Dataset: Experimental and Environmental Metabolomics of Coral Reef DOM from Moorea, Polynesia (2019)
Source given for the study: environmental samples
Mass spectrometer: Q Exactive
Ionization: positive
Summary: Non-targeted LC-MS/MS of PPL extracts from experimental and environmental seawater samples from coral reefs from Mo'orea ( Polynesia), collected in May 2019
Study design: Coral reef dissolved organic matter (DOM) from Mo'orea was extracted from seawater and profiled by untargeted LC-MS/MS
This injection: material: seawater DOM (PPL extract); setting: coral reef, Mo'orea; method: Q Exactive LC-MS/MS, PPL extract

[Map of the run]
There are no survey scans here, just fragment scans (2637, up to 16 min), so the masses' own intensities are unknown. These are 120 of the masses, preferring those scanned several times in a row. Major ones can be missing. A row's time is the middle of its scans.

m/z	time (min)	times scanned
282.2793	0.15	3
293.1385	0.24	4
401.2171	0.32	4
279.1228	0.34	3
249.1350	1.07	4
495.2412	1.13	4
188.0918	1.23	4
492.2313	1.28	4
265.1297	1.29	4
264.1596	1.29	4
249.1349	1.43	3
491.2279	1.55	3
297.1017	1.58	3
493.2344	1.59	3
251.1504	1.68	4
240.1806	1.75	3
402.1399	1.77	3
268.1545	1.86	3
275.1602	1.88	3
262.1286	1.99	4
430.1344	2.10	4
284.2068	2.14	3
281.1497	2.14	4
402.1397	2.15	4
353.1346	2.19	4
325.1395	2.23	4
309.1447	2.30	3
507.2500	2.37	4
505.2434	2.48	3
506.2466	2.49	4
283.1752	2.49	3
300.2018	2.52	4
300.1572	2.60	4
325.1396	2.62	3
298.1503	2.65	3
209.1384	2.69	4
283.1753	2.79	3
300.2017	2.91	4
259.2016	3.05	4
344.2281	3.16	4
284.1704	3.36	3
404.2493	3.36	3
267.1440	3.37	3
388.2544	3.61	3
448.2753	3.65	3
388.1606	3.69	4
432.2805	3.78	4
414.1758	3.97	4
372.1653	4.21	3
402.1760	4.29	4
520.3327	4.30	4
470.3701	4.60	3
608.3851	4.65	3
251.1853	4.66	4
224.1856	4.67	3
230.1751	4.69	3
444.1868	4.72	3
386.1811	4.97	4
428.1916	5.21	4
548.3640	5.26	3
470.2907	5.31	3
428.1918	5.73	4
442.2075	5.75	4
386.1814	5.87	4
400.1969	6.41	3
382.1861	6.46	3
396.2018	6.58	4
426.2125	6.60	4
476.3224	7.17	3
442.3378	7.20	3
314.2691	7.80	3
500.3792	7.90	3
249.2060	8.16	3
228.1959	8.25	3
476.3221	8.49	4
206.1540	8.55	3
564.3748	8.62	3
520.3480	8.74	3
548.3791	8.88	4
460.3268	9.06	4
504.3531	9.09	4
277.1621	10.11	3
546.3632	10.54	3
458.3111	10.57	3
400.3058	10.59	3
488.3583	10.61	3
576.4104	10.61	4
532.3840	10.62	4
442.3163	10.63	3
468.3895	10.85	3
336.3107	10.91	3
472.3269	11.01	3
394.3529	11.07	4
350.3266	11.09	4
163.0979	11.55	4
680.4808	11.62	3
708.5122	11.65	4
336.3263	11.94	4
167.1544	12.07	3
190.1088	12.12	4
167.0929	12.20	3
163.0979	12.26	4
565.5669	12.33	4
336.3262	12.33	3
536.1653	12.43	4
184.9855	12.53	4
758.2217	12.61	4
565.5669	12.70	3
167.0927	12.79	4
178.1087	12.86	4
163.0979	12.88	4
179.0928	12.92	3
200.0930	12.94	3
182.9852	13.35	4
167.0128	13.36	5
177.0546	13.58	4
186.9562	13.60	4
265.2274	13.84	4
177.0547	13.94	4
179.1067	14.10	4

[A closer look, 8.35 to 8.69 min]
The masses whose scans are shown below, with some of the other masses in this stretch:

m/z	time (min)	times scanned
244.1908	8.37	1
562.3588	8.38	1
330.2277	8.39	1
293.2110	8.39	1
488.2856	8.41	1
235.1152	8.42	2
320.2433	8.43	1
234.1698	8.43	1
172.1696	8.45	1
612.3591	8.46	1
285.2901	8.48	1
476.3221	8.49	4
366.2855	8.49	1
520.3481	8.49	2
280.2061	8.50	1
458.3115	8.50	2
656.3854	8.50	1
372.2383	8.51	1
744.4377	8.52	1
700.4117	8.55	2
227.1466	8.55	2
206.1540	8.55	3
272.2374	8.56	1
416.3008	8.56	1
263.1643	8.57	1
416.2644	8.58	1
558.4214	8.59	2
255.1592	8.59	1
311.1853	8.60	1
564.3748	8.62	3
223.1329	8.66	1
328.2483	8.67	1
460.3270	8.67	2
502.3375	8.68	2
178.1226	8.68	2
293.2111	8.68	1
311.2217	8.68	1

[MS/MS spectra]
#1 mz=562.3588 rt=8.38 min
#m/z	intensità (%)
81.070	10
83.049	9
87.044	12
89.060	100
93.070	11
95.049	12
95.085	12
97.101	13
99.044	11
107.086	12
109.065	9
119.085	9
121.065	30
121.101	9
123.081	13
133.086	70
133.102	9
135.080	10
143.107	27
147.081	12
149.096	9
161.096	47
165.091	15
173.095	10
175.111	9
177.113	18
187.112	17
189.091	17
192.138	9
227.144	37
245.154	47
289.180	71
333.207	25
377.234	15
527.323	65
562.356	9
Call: Ion formula probably C28H52NO10+. (p = 0.59).
Peak formulas, by exact mass: 81.070 C6H9+ | 83.049 C5H7O+ | 87.044 C4H7O2+ | 89.060 C4H9O2+ | 93.070 C7H9+ | 95.049 C6H7O+ | 95.085 C7H11+ | 97.101 C7H13+ | 99.044 C5H7O2+ | 107.086 C8H11+ | 109.065 C7H9O+ | 119.085 C9H11+ | 121.065 C8H9O+ | 121.101 C9H13+ | 123.081 C8H11O+ | 133.086 C6H13O3+ | 133.102 C10H13+ | 135.080 C9H11O+ | 143.107 C8H15O2+ | 147.081 C10H11O+ | 149.096 C10H13O+ | 161.096 C11H13O+ | 165.091 C10H13O2+ | 175.111 C12H15O+ | 177.113 C8H17O4+ | 187.112 C13H15O+ | 189.091 C12H13O2+ | 192.138 C12H18NO+ | 227.144 C16H19O+ | 245.154 C16H21O2+ | 289.180 C18H25O3+ | 527.323 C28H47O9+ (loss of H2O + NH3) | 562.356 C28H52NO10+ (precursor)

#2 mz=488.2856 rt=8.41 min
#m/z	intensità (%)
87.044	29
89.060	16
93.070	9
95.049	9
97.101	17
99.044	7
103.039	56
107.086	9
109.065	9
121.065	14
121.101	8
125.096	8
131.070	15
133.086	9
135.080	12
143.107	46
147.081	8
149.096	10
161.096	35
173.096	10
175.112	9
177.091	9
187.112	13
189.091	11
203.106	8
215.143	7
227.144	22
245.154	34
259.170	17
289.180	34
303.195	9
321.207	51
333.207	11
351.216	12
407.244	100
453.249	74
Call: Likely formula C24H38O9 ([M+NH4]+, ion C24H42NO9+). (p = 0.84).
Peak formulas, by exact mass: 87.044 C4H7O2+ | 89.060 C4H9O2+ | 93.070 C7H9+ | 95.049 C6H7O+ | 97.101 C7H13+ | 99.044 C5H7O2+ | 103.039 C4H7O3+ | 107.086 C8H11+ | 109.065 C7H9O+ | 121.065 C8H9O+ | 121.101 C9H13+ | 125.096 C8H13O+ | 131.070 C6H11O3+ | 133.086 C6H13O3+ | 135.080 C9H11O+ | 143.107 C8H15O2+ | 147.081 C10H11O+ | 149.096 C10H13O+ | 161.096 C11H13O+ | 173.096 C12H13O+ | 175.112 C12H15O+ | 177.091 C11H13O2+ | 187.112 C13H15O+ | 189.091 C12H13O2+ | 203.106 C13H15O2+ | 215.143 C15H19O+ | 227.144 C16H19O+ | 245.154 C16H21O2+ | 259.170 C17H23O2+ | 321.207 C19H29O4+ (loss of C5H13NO5) | 351.216 C20H31O5+ (loss of C4H11NO4) | 407.244 C23H35O6+ | 453.249 C24H37O8+ (loss of H2O + NH3)

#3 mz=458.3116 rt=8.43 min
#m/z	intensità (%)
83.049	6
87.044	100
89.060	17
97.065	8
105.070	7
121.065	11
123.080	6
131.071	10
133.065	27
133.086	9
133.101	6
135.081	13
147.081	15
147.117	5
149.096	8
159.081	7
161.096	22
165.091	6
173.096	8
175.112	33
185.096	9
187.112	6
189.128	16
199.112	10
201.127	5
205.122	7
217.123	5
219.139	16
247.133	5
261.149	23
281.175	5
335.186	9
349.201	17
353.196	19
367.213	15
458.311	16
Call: Likely formula C24H40O7 ([M+NH4]+, ion C24H44NO7+). This scan alone may not settle the call. (p = 0.81).
Peak formulas, by exact mass: 83.049 C5H7O+ | 87.044 C4H7O2+ | 97.065 C6H9O+ | 105.070 C8H9+ | 121.065 C8H9O+ | 123.080 C8H11O+ | 131.071 C6H11O3+ | 133.065 C9H9O+ | 133.101 C10H13+ | 135.081 C9H11O+ | 147.081 C10H11O+ | 147.117 C11H15+ | 149.096 C10H13O+ | 159.081 C11H11O+ | 161.096 C11H13O+ | 165.091 C10H13O2+ | 173.096 C12H13O+ | 175.112 C12H15O+ | 185.096 C13H13O+ | 187.112 C13H15O+ | 189.128 C13H17O+ | 199.112 C14H15O+ | 201.127 C14H17O+ | 205.122 C13H17O2+ | 217.123 C14H17O2+ | 219.139 C14H19O2+ | 247.133 C15H19O3+ | 281.175 C16H25O4+ (loss of C8H19NO3) | 458.311 C24H44NO7+ (precursor)

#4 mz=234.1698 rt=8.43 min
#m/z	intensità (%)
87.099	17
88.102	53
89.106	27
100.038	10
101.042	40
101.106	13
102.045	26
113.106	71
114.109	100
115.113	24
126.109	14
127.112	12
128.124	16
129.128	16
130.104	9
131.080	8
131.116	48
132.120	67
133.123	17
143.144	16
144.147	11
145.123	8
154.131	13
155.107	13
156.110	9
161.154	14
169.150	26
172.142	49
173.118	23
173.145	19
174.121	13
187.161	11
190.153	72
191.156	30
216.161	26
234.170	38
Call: Ion formula probably C11H24NO4+. Some main peaks are unassigned, so the spectrum may be mixed.

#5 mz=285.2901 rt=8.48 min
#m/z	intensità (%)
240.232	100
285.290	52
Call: [M+H]+ of C17H36N2O; probably N-[3-(Dimethylamino)propyl]dodecanamide, CCCCCCCCCCCC(=O)NCCCN(C)C or a near isomer. (p = 0.89). Likely class: Fatty Acyls.
Peak formulas, by exact mass: 240.232 C15H30NO+ (loss of C2H7N) | 285.290 C17H37N2O+ (precursor)

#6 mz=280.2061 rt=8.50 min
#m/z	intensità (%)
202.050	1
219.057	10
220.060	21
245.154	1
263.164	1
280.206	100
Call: Ion formula probably C20H26N+. This scan alone may not settle the call.

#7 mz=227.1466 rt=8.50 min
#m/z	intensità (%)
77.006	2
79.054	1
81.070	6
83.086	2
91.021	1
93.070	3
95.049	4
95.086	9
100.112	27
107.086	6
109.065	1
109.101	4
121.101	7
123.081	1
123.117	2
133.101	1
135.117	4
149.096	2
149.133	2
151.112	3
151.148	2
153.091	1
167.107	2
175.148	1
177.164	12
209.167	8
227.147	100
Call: Likely formula C13H22OS ([M+H]+, ion C13H23OS+). This scan alone may not settle the call. (p = 0.82).
Peak formulas, by exact mass: 77.006 C2H5OS+ (loss of C11H18) | 79.054 C6H7+ (loss of C7H16OS) | 81.070 C6H9+ (loss of C7H14OS) | 83.086 C6H11+ (loss of C7H12OS) | 91.021 C3H7OS+ (loss of C10H16) | 93.070 C7H9+ (loss of C6H14OS) | 95.049 C6H7O+ (loss of C7H16S) | 95.086 C7H11+ (loss of C6H12OS) | 107.086 C8H11+ (loss of C5H12OS) | 109.065 C7H9O+ (loss of C6H14S) | 109.101 C8H13+ (loss of C5H10OS) | 121.101 C9H13+ (loss of C4H10OS) | 123.081 C8H11O+ (loss of C5H12S) | 123.117 C9H15+ (loss of C4H8OS) | 133.101 C10H13+ | 135.117 C10H15+ (loss of C3H8OS) | 149.096 C10H13O+ | 149.133 C11H17+ (loss of C2H6OS) | 151.112 C10H15O+ (loss of C3H8S) | 151.148 C11H19+ (loss of C2H4OS) | 175.148 C13H19+ | 177.164 C13H21+ (loss of H2OS) | 227.147 C13H23OS+ (precursor)

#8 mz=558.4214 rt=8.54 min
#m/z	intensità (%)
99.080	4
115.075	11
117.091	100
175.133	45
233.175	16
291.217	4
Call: Tentatively PPG (9), CC(O)COC(C)COC(C)COC(C)COC(C)COC(C)COC(C)COC(C)COC(C)CO (C27H56O10, [M+NH4]+). (p = 0.67). Likely class: Organooxygen compounds.
Peak formulas, by exact mass: 99.080 C6H11O+ | 115.075 C6H11O2+ | 117.091 C6H13O2+ | 175.133 C9H19O3+ | 233.175 C12H25O4+ | 291.217 C15H31O5+
Candidates for C27H56O10 [M+NH4]+, with the chance of each: PPG (9), CC(O)COC(C)COC(C)COC(C)COC(C)COC(C)COC(C)COC(C)COC(C)CO (67%) | other (33%)

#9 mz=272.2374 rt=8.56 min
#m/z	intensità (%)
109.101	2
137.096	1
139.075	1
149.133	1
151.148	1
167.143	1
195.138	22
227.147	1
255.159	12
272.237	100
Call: By mass alone: 151.148 C11H19+, 149.133 C11H17+, 109.101 C8H13+.

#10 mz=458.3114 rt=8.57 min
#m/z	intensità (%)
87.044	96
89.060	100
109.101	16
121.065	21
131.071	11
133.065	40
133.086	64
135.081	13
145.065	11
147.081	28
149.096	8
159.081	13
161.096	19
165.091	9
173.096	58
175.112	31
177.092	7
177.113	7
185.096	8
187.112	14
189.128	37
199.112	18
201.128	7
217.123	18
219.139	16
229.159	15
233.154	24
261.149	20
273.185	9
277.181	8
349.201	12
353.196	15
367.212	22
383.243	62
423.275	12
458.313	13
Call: Ion formula probably C24H44NO7+. Another ion of the same compound would help confirm this. (p = 0.85).
Peak formulas, by exact mass: 87.044 C4H7O2+ | 109.101 C8H13+ | 121.065 C8H9O+ | 131.071 C6H11O3+ | 133.065 C9H9O+ | 135.081 C9H11O+ | 145.065 C10H9O+ | 147.081 C10H11O+ | 149.096 C10H13O+ | 159.081 C11H11O+ | 161.096 C11H13O+ | 165.091 C10H13O2+ | 173.096 C12H13O+ | 175.112 C12H15O+ | 177.092 C11H13O2+ | 185.096 C13H13O+ | 187.112 C13H15O+ | 189.128 C13H17O+ | 199.112 C14H15O+ | 201.128 C14H17O+ | 217.123 C14H17O2+ | 219.139 C14H19O2+ | 229.159 C16H21O+ | 233.154 C15H21O2+ | 383.243 C21H35O6+ (loss of C3H9NO) | 423.275 C24H39O6+ (loss of H2O + NH3) | 458.313 C24H44NO7+ (precursor)

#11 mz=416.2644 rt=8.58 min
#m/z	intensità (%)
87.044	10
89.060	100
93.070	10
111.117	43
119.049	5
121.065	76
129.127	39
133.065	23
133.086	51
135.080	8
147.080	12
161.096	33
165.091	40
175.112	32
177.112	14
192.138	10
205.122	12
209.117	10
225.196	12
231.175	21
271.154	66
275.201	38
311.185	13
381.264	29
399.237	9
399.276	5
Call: Likely formula C21H34O7 ([M+NH4]+, ion C21H38NO7+). (p = 0.84).
Peak formulas, by exact mass: 87.044 C4H7O2+ | 89.060 C4H9O2+ | 93.070 C7H9+ | 111.117 C8H15+ | 119.049 C8H7O+ | 121.065 C8H9O+ | 129.127 C8H17O+ | 133.065 C9H9O+ | 133.086 C6H13O3+ | 135.080 C9H11O+ | 147.080 C10H11O+ | 161.096 C11H13O+ | 165.091 C10H13O2+ | 175.112 C12H15O+ | 177.112 C8H17O4+ | 192.138 C12H18NO+ | 205.122 C13H17O2+ | 209.117 C12H17O3+ | 271.154 C14H23O5+ (loss of C7H15NO2) | 275.201 C18H27O2+ | 311.185 C17H27O5+ (loss of C4H11NO2) | 399.237 C21H35O7+ (loss of NH3)

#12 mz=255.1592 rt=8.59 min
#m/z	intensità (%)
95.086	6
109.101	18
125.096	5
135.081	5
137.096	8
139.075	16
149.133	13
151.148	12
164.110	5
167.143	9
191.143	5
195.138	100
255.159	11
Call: Composition C14H23O4+; not identified further. (p = 0.99).
Peak formulas, by exact mass: 95.086 C7H11+ (loss of C7H12O4) | 109.101 C8H13+ (loss of C6H10O4) | 125.096 C8H13O+ (loss of C6H10O3) | 135.081 C9H11O+ (loss of C5H12O3) | 137.096 C9H13O+ (loss of C5H10O3) | 139.075 C8H11O2+ (loss of C6H12O2) | 149.133 C11H17+ (loss of C3H6O4) | 151.148 C11H19+ (loss of C3H4O4) | 167.143 C11H19O+ (loss of C3H4O3) | 191.143 C13H19O+ (loss of CH2O2 + H2O) | 195.138 C12H19O2+ (loss of C2H4O2) | 255.159 C14H23O4+ (precursor)

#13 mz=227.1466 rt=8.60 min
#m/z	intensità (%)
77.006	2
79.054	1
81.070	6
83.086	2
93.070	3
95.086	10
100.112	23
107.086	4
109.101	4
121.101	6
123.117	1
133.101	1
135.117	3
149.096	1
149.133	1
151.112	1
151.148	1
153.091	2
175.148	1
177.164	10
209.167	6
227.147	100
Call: Likely formula C13H22OS ([M+H]+, ion C13H23OS+). This scan alone may not settle the call. (p = 0.82).
Peak formulas, by exact mass: 77.006 C2H5OS+ (loss of C11H18) | 79.054 C6H7+ (loss of C7H16OS) | 81.070 C6H9+ (loss of C7H14OS) | 83.086 C6H11+ (loss of C7H12OS) | 93.070 C7H9+ (loss of C6H14OS) | 95.086 C7H11+ (loss of C6H12OS) | 107.086 C8H11+ (loss of C5H12OS) | 109.101 C8H13+ (loss of C5H10OS) | 121.101 C9H13+ (loss of C4H10OS) | 123.117 C9H15+ (loss of C4H8OS) | 133.101 C10H13+ | 135.117 C10H15+ (loss of C3H8OS) | 149.096 C10H13O+ | 149.133 C11H17+ (loss of C2H6OS) | 151.112 C10H15O+ (loss of C3H8S) | 151.148 C11H19+ (loss of C2H4OS) | 175.148 C13H19+ | 177.164 C13H21+ (loss of H2OS) | 227.147 C13H23OS+ (precursor)

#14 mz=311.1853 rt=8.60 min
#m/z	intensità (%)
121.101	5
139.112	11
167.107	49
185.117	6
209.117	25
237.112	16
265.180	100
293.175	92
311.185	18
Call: Likely formula C17H26O5 ([M+H]+, ion C17H27O5+). (p = 0.85).
Peak formulas, by exact mass: 121.101 C9H13+ (loss of C8H14O5) | 139.112 C9H15O+ (loss of C8H12O4) | 167.107 C10H15O2+ (loss of C7H12O3) | 185.117 C10H17O3+ (loss of C7H10O2) | 209.117 C12H17O3+ (loss of C5H10O2) | 237.112 C13H17O4+ (loss of C4H10O) | 265.180 C16H25O3+ (loss of CH2O2) | 293.175 C17H25O4+ (loss of H2O) | 311.185 C17H27O5+ (precursor)

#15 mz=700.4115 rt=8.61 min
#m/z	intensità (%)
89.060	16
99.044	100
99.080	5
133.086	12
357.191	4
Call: Likely formula C32H58O15 ([M+NH4]+, ion C32H62NO15+). (p = 0.99). Likely class: Carboxylic acids and derivatives.
Peak formulas, by exact mass: 89.060 C4H9O2+ | 99.044 C5H7O2+ | 99.080 C6H11O+ | 133.086 C6H13O3+ | 357.191 C18H29O7+

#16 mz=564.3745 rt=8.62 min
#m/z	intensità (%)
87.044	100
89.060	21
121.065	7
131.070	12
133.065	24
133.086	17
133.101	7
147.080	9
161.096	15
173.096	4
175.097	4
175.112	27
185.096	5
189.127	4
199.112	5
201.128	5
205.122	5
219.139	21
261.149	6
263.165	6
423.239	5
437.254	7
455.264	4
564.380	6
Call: Likely formula C28H50O10 ([M+NH4]+, ion C28H54NO10+). (p = 0.82).
Peak formulas, by exact mass: 87.044 C4H7O2+ | 89.060 C4H9O2+ | 121.065 C8H9O+ | 131.070 C6H11O3+ | 133.065 C9H9O+ | 133.086 C6H13O3+ | 133.101 C10H13+ | 147.080 C10H11O+ | 161.096 C11H13O+ | 173.096 C12H13O+ | 175.097 C8H15O4+ | 175.112 C12H15O+ | 185.096 C13H13O+ | 189.127 C13H17O+ | 199.112 C14H15O+ | 201.128 C14H17O+ | 205.122 C13H17O2+ | 219.139 C14H19O2+ | 261.149 C16H21O3+ | 263.165 C16H23O3+ | 564.380 C28H54NO10+ (precursor)

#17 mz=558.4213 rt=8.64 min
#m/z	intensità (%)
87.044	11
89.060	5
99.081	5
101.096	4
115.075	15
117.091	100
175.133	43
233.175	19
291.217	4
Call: Tentatively PPG (9), CC(O)COC(C)COC(C)COC(C)COC(C)COC(C)COC(C)COC(C)COC(C)CO (C27H56O10, [M+NH4]+). (p = 0.66). Likely class: Organooxygen compounds.
Peak formulas, by exact mass: 87.044 C4H7O2+ | 89.060 C4H9O2+ | 99.081 C6H11O+ | 101.096 C6H13O+ | 115.075 C6H11O2+ | 117.091 C6H13O2+ | 175.133 C9H19O3+ | 233.175 C12H25O4+ | 291.217 C15H31O5+
Candidates for C27H56O10 [M+NH4]+, with the chance of each: PPG (9), CC(O)COC(C)COC(C)COC(C)COC(C)COC(C)COC(C)COC(C)COC(C)CO (66%) | other (34%)

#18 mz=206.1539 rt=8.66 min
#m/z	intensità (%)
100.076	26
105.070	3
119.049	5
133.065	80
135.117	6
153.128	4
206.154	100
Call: Composition C13H20NO+; not identified further. (p = 1.00). Likely class: Benzene and substituted derivatives.
Peak formulas, by exact mass: 100.076 C5H10NO+ (loss of C8H10) | 105.070 C8H9+ (loss of C5H11NO) | 119.049 C8H7O+ (loss of C5H13N) | 133.065 C9H9O+ (loss of C4H11N) | 135.117 C10H15+ (loss of C3H5NO) | 153.128 C10H17O+ (loss of C3H3N) | 206.154 C13H20NO+ (precursor)

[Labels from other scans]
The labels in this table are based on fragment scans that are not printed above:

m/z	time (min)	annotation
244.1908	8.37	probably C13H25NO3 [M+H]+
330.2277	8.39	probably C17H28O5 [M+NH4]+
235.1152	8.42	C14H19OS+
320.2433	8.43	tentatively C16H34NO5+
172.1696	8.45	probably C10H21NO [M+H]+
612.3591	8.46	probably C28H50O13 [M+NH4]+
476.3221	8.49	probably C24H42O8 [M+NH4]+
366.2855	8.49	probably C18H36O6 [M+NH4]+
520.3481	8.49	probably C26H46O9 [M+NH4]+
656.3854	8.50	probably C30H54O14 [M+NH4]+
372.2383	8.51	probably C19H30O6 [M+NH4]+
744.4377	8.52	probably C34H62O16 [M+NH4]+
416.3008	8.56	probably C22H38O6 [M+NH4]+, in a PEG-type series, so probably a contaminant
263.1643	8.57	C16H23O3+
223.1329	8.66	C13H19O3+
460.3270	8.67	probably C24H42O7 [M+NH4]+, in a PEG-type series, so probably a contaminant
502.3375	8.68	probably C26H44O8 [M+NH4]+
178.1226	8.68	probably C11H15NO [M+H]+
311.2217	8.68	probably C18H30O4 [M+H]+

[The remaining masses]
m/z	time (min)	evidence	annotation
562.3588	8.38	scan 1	tentatively C28H52NO10+, in a PEG-type series, so probably a contaminant
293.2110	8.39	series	probably an ethoxylated polymer, in a series 44.026 Da apart in neutral mass
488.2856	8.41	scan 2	probably C24H38O9 [M+NH4]+
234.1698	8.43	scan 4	tentatively C11H24NO4+ (the spectrum may be mixed)
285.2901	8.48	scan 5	likely N-[3-(Dimethylamino)propyl]dodecanamide or an isomer, C17H36N2O [M+H]+, usually a lab contaminant
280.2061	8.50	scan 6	tentatively C20H26N+
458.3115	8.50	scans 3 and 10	probably C24H40O7 [M+NH4]+
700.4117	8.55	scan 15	probably C32H58O15 [M+NH4]+
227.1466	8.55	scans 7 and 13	probably C13H22OS [M+H]+
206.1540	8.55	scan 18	C13H20NO+
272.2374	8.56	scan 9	unassigned
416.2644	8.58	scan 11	probably C21H34O7 [M+NH4]+
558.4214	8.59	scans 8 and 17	tentatively PPG (9), C27H56O10 [M+NH4]+, usually a lab contaminant
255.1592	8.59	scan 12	C14H23O4+
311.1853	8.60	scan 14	probably C17H26O5 [M+H]+
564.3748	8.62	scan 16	probably C28H50O10 [M+NH4]+
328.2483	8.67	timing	probably [M+NH4]+ of the molecule that gives 311.2217 (C18H30O4)
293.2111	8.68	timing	probably [M+H-H2O]+ of the molecule that gives 311.2217 (C18H30O4)

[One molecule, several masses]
- At 8.68 min, 3 masses probably come from one molecule, C18H30O4: 311.2217 [M+H]+, 328.2483 [M+NH4]+ and 293.2111 [M+H-H2O]+.